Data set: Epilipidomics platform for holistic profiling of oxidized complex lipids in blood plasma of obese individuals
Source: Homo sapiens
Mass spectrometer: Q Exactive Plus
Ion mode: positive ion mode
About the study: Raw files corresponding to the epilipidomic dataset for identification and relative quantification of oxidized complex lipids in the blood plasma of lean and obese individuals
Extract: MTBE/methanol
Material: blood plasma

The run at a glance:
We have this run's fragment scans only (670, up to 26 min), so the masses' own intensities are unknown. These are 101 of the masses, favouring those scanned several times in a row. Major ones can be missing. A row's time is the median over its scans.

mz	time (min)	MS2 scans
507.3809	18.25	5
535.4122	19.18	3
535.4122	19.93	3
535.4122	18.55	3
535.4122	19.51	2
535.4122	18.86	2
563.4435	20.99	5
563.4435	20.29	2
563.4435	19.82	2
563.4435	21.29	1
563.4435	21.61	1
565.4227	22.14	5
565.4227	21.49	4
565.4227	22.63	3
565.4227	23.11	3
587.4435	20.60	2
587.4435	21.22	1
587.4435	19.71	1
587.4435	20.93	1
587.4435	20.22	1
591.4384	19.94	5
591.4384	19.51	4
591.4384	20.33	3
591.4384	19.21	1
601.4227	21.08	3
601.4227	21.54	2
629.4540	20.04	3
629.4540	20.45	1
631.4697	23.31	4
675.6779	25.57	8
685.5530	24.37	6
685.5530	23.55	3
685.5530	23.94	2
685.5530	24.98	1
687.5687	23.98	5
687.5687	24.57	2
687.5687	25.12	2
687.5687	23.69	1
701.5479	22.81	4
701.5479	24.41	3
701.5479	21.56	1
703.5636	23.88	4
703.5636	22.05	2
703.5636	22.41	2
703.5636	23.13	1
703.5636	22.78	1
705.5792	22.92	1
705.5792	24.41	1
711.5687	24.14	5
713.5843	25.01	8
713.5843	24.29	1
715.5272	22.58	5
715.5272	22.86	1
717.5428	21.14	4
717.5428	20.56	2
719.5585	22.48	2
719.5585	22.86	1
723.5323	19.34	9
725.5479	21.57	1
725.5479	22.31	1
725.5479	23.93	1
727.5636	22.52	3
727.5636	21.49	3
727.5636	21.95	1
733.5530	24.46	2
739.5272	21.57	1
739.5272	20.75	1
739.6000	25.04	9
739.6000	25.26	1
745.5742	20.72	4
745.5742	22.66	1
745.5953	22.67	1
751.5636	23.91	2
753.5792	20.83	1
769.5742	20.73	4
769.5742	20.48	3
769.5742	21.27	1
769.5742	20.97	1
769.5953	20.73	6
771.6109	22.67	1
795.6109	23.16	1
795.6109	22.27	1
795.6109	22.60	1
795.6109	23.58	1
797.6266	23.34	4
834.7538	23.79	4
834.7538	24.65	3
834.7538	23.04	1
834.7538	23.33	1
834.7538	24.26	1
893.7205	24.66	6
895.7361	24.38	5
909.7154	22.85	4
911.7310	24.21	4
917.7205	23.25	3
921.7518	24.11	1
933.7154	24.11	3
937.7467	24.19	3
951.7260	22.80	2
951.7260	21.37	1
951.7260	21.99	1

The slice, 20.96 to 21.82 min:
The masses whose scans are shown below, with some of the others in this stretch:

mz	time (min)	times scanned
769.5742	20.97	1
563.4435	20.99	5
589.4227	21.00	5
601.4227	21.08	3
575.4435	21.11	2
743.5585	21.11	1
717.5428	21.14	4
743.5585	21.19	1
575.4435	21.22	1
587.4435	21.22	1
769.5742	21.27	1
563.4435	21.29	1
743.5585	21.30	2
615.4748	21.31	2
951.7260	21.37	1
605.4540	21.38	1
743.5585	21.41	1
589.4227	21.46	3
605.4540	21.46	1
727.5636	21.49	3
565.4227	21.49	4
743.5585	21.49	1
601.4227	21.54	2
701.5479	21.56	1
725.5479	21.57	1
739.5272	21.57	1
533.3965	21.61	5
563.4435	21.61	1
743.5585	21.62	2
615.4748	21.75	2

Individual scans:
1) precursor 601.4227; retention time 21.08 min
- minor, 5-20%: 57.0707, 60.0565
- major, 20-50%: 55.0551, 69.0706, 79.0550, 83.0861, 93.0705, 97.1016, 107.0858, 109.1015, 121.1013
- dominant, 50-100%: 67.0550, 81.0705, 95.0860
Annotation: Small ions: 121.1013 C9H13+, 109.1015 C8H13+, 107.0858 C8H11+, 97.1016 C7H13+, 95.0860 C7H11+, 93.0705 C7H9+, 83.0861 C6H11+, 81.0705 C6H9+, 79.0550 C6H7+, 69.0706 C5H9+.

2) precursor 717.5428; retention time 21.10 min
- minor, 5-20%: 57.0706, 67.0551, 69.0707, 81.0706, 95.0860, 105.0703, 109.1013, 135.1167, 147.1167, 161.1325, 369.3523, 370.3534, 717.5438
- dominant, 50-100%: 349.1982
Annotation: Small ions: 109.1013 C8H13+, 105.0703 C8H9+, 95.0860 C7H11+, 81.0706 C6H9+.

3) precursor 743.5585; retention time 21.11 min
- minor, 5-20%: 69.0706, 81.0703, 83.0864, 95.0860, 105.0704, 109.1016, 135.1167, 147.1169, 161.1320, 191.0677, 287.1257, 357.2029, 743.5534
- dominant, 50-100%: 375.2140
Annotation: Tentative composition C47H76NaO5+.

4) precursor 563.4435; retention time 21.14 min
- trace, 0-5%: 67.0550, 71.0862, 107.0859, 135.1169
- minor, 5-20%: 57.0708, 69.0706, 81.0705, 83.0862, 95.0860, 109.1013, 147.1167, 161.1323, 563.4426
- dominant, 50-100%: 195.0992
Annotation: Tentative composition C36H60NaO3+. Likely class: Steroids and steroid derivatives.
Possible structures for C36H60O3 [M+Na]+ (probability): CC(C)CCCC(C)C1CCC2C3CC=C4CC(OC(=O)CCCCCCCC=O)CCC4(C)C3CCC12C, p=34%; CC(=O)CCCCCCC(=O)OC1CCC2(C)C(=CCC3C2CCC2(C)C(C(C)CCCC(C)C)CCC32)C1, p=7%; none of these, p=59%
Peak formulas, by exact mass: 57.0708 C4H9+; 67.0550 C5H7+; 69.0706 C5H9+; 81.0705 C6H9+; 83.0862 C6H11+; 95.0860 C7H11+; 107.0859 C8H11+; 109.1013 C8H13+; 135.1169 C10H15+; 147.1167 C11H15+; 161.1323 C12H17+; 195.0992 C9H16NaO3+; 563.4426 C36H60NaO3+ (precursor)

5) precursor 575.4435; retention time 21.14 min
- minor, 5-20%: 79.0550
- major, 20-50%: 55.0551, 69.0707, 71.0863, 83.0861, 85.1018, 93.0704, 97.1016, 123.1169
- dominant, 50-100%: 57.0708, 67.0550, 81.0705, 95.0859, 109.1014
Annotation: Small ions: 123.1169 C9H15+, 109.1014 C8H13+, 97.1016 C7H13+, 95.0859 C7H11+, 93.0704 C7H9+, 85.1018 C6H13+, 83.0861 C6H11+, 81.0705 C6H9+, 79.0550 C6H7+.

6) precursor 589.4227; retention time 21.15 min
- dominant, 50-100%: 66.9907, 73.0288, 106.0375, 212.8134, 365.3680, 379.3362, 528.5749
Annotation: Tentative composition C32H62O7P+. A better scan would help confirm this.

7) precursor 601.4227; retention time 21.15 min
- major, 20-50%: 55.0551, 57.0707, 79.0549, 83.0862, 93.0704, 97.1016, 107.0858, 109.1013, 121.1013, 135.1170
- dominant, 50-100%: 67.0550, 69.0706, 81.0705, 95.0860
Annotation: Small ions: 135.1170 C10H15+, 121.1013 C9H13+, 109.1013 C8H13+, 107.0858 C8H11+, 97.1016 C7H13+, 95.0860 C7H11+, 93.0704 C7H9+, 83.0862 C6H11+, 81.0705 C6H9+, 79.0549 C6H7+.

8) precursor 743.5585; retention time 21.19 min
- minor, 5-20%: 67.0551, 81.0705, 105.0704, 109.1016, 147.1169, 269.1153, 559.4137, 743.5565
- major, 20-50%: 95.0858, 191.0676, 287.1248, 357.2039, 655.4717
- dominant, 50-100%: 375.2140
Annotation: Tentative composition C47H76NaO5+.

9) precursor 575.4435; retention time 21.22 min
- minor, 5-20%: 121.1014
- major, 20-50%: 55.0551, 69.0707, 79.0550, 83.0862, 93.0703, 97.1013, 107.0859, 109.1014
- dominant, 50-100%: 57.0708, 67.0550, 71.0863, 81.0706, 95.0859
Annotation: Small ions: 121.1014 C9H13+, 109.1014 C8H13+, 107.0859 C8H11+, 97.1013 C7H13+, 95.0859 C7H11+, 93.0703 C7H9+, 83.0862 C6H11+, 81.0706 C6H9+, 79.0550 C6H7+, 71.0863 C5H11+.

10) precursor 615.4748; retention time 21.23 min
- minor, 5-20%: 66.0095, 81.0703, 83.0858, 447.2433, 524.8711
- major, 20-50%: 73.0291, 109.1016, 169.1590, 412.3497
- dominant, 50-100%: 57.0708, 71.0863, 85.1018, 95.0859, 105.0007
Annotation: Small ions: 169.1590 C11H21O+, 109.1016 C8H13+, 95.0859 C7H11+, 85.1018 C6H13+, 83.0858 C6H11+, 81.0703 C6H9+, 73.0291 C3H5O2+, 71.0863 C5H11+.

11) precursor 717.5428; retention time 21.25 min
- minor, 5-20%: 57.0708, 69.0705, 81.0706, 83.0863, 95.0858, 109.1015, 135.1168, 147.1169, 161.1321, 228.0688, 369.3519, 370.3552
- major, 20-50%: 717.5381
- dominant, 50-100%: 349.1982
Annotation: Small ions: 109.1015 C8H13+, 95.0858 C7H11+, 83.0863 C6H11+, 81.0706 C6H9+, 69.0705 C5H9+.

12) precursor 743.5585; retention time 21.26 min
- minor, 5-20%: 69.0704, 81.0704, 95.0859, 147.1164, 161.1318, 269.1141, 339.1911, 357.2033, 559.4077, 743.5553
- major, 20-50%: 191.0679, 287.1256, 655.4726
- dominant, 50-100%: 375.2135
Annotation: Tentative composition C47H76NaO5+.
Peak formulas, by exact mass: 69.0704 C5H9+; 81.0704 C6H9+; 95.0859 C7H11+; 191.0679 C9H12NaO3+; 287.1256 C15H20NaO4+; 655.4726 C42H64NaO4+ loss of C5H12O; 743.5553 C47H76NaO5+ (precursor)

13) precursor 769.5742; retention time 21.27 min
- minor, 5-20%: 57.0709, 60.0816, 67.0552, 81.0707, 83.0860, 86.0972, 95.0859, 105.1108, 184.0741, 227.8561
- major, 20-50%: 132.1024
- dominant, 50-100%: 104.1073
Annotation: Small ions: 132.1024 C6H14NO2+, 104.1073 C5H14NO+, 95.0859 C7H11+, 86.0972 C5H12N+, 83.0860 C6H11+, 81.0707 C6H9+.

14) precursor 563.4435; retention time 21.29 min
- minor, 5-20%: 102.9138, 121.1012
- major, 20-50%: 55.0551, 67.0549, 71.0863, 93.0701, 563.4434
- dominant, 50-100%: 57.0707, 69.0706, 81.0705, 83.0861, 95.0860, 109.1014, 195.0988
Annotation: Likely formula C36H60O3 ([M+Na]+, ion C36H60NaO3+). Likely class: Steroids and steroid derivatives. A better scan would help confirm this.
Possible structures for C36H60O3 [M+Na]+ (probability): CC(=O)CCCCCCC(=O)OC1CCC2(C)C(=CCC3C2CCC2(C)C(C(C)CCCC(C)C)CCC32)C1, p=12%; CC(C)CCCC(C)C1CCC2C3CC=C4CC(OC(=O)CCCCCCCC=O)CCC4(C)C3CCC12C, p=11%; none of these, p=77%
Peak formulas, by exact mass: 55.0551 C4H7+; 57.0707 C4H9+; 67.0549 C5H7+; 69.0706 C5H9+; 71.0863 C5H11+; 81.0705 C6H9+; 83.0861 C6H11+; 93.0701 C7H9+; 95.0860 C7H11+; 109.1014 C8H13+; 121.1012 C9H13+; 563.4434 C36H60NaO3+ (precursor)

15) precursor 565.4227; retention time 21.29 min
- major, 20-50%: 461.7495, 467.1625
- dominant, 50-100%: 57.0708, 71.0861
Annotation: Tentatively the lipid PA O-27:0 (C30H61O7P, [M+H]+).
Peak formulas, by exact mass: 57.0708 C4H9+; 71.0861 C5H11+

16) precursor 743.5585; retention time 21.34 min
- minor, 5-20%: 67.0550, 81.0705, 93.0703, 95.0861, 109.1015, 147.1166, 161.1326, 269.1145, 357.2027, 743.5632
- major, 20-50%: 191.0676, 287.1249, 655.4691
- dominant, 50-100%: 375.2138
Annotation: Tentative composition C47H76NaO5+.

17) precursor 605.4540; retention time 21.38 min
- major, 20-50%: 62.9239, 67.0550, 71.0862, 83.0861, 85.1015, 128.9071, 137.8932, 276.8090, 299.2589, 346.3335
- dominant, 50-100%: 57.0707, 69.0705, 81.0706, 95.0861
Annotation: Small ions: 95.0861 C7H11+, 85.1015 C6H13+, 83.0861 C6H11+, 81.0706 C6H9+, 71.0862 C5H11+, 69.0705 C5H9+, 67.0550 C5H7+.

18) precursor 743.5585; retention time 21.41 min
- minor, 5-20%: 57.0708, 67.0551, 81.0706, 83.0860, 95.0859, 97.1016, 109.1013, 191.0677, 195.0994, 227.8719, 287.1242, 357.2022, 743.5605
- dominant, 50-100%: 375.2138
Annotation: Tentative composition C47H76NaO5+.

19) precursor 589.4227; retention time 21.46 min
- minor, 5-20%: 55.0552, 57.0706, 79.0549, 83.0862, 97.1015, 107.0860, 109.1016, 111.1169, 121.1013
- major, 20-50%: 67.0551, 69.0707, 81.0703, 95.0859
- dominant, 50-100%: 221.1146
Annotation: Tentative composition C32H62O7P+. A better scan would help confirm this.
Peak formulas, by exact mass: 55.0552 C4H7+; 57.0706 C4H9+; 67.0551 C5H7+; 69.0707 C5H9+; 79.0549 C6H7+; 81.0703 C6H9+; 83.0862 C6H11+; 95.0859 C7H11+; 97.1015 C7H13+; 107.0860 C8H11+; 109.1016 C8H13+; 111.1169 C8H15+; 121.1013 C9H13+

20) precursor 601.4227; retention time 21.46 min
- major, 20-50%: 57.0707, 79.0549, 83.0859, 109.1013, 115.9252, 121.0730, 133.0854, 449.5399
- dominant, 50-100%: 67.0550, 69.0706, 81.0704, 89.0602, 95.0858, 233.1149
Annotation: Small ions: 109.1013 C8H13+, 95.0858 C7H11+, 89.0602 C4H9O2+, 83.0859 C6H11+, 81.0704 C6H9+, 79.0549 C6H7+, 69.0706 C5H9+, 67.0550 C5H7+.

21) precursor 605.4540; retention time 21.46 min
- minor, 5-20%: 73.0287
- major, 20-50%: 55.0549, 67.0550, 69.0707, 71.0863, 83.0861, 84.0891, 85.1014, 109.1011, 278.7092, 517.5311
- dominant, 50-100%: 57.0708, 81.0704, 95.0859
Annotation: Small ions: 95.0859 C7H11+, 85.1014 C6H13+, 83.0861 C6H11+, 81.0704 C6H9+, 73.0287 C3H5O2+, 55.0549 C4H7+.

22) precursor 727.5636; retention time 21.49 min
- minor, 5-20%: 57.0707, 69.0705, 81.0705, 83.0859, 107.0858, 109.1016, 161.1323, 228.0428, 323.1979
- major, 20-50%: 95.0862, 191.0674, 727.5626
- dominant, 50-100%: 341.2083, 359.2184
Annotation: Tentative composition C47H76NaO4+.

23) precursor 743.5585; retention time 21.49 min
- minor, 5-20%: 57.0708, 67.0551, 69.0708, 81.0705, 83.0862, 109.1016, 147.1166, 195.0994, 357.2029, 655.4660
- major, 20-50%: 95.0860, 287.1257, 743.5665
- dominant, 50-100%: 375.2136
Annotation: Tentative composition C47H76NaO5+.

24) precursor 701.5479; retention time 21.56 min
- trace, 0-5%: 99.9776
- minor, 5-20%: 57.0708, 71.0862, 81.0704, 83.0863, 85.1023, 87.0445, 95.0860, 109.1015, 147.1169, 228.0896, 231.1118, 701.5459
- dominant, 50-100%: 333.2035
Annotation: Tentative composition C45H74NaO4+.

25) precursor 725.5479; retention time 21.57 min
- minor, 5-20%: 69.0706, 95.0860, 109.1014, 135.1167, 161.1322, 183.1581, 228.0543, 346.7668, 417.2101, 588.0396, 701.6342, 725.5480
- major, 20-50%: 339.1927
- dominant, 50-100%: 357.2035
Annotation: Small ions: 109.1014 C8H13+, 95.0860 C7H11+, 69.0706 C5H9+.

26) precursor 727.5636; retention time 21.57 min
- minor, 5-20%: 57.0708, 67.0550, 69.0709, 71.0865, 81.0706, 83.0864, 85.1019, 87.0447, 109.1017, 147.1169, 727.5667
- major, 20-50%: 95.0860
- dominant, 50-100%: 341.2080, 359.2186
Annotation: Tentative composition C47H76NaO4+.

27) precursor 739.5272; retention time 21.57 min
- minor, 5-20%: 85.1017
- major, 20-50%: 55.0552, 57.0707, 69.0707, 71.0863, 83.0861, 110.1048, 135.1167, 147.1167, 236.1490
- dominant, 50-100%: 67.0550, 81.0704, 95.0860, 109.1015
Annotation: Small ions: 109.1015 C8H13+, 95.0860 C7H11+, 85.1017 C6H13+, 83.0861 C6H11+, 81.0704 C6H9+, 71.0863 C5H11+, 67.0550 C5H7+.

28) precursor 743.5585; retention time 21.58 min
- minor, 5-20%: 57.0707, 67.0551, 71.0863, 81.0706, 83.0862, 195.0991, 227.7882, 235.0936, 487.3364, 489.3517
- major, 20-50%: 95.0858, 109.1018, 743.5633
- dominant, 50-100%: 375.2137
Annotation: Small ions: 109.1018 C8H13+, 95.0858 C7H11+, 83.0862 C6H11+, 81.0706 C6H9+.

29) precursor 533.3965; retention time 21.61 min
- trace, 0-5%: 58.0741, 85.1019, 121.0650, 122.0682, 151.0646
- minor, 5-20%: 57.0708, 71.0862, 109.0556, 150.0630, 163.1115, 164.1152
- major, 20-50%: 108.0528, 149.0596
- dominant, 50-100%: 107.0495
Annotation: Small ions: 107.0495 C7H7O+, 71.0862 C5H11+.

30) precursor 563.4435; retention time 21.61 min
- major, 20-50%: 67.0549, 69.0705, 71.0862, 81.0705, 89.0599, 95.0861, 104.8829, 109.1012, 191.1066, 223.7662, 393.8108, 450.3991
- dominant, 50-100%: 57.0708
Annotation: Likely formula C36H60O3 ([M+Na]+, ion C36H60NaO3+). Likely class: Steroids and steroid derivatives. A better scan would help confirm this.
Possible structures for C36H60O3 [M+Na]+ (probability): CC(=O)CCCCCCC(=O)OC1CCC2(C)C(=CCC3C2CCC2(C)C(C(C)CCCC(C)C)CCC32)C1, p=12%; CC(C)CCCC(C)C1CCC2C3CC=C4CC(OC(=O)CCCCCCCC=O)CCC4(C)C3CCC12C, p=11%; none of these, p=77%
Peak formulas, by exact mass: 57.0708 C4H9+; 67.0549 C5H7+; 69.0705 C5H9+; 71.0862 C5H11+; 81.0705 C6H9+; 95.0861 C7H11+; 109.1012 C8H13+; 191.1066 C12H15O2+

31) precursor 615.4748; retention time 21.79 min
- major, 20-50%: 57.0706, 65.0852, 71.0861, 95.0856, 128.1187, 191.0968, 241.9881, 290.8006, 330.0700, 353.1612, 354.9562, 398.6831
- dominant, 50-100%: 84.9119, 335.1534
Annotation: Small ions: 128.1187 C6H14N3+, 95.0856 C7H11+, 71.0861 C5H11+.

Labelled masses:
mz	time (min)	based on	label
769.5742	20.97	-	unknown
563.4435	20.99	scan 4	tentatively C36H60NaO3+
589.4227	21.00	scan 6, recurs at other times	tentatively C32H62O7P+ (perhaps background, or a peak's tail)
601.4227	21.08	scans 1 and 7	unknown
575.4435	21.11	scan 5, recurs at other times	unknown (perhaps background, or a peak's tail)
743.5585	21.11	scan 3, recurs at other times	tentatively C47H76NaO5+ (perhaps background, or a peak's tail)
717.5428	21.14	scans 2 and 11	unknown
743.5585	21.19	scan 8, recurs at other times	tentatively C47H76NaO5+ (perhaps background, or a peak's tail)
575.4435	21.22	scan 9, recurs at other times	unknown (perhaps background, or a peak's tail)
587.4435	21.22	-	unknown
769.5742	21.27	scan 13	unknown
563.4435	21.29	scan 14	probably C36H60O3 [M+Na]+
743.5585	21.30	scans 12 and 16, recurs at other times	tentatively C47H76NaO5+ (perhaps background, or a peak's tail)
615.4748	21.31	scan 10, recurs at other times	unknown (perhaps background, or a peak's tail)
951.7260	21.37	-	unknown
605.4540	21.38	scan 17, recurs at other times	unknown (perhaps background, or a peak's tail)
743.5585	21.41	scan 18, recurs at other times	tentatively C47H76NaO5+ (perhaps background, or a peak's tail)
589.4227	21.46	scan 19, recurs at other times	tentatively C32H62O7P+ (perhaps background, or a peak's tail)
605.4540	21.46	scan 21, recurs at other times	unknown (perhaps background, or a peak's tail)
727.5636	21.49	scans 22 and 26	tentatively C47H76NaO4+
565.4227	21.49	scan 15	tentatively PA O-27:0, C30H61O7P [M+H]+
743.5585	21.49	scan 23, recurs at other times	tentatively C47H76NaO5+ (perhaps background, or a peak's tail)
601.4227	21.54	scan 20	unknown
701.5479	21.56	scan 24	tentatively C45H74NaO4+
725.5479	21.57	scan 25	unknown
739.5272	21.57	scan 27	unknown
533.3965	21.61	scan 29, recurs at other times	unknown (perhaps background, or a peak's tail)
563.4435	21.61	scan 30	probably C36H60O3 [M+Na]+
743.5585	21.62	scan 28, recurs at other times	unknown (perhaps background, or a peak's tail)
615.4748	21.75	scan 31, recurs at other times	unknown (perhaps background, or a peak's tail)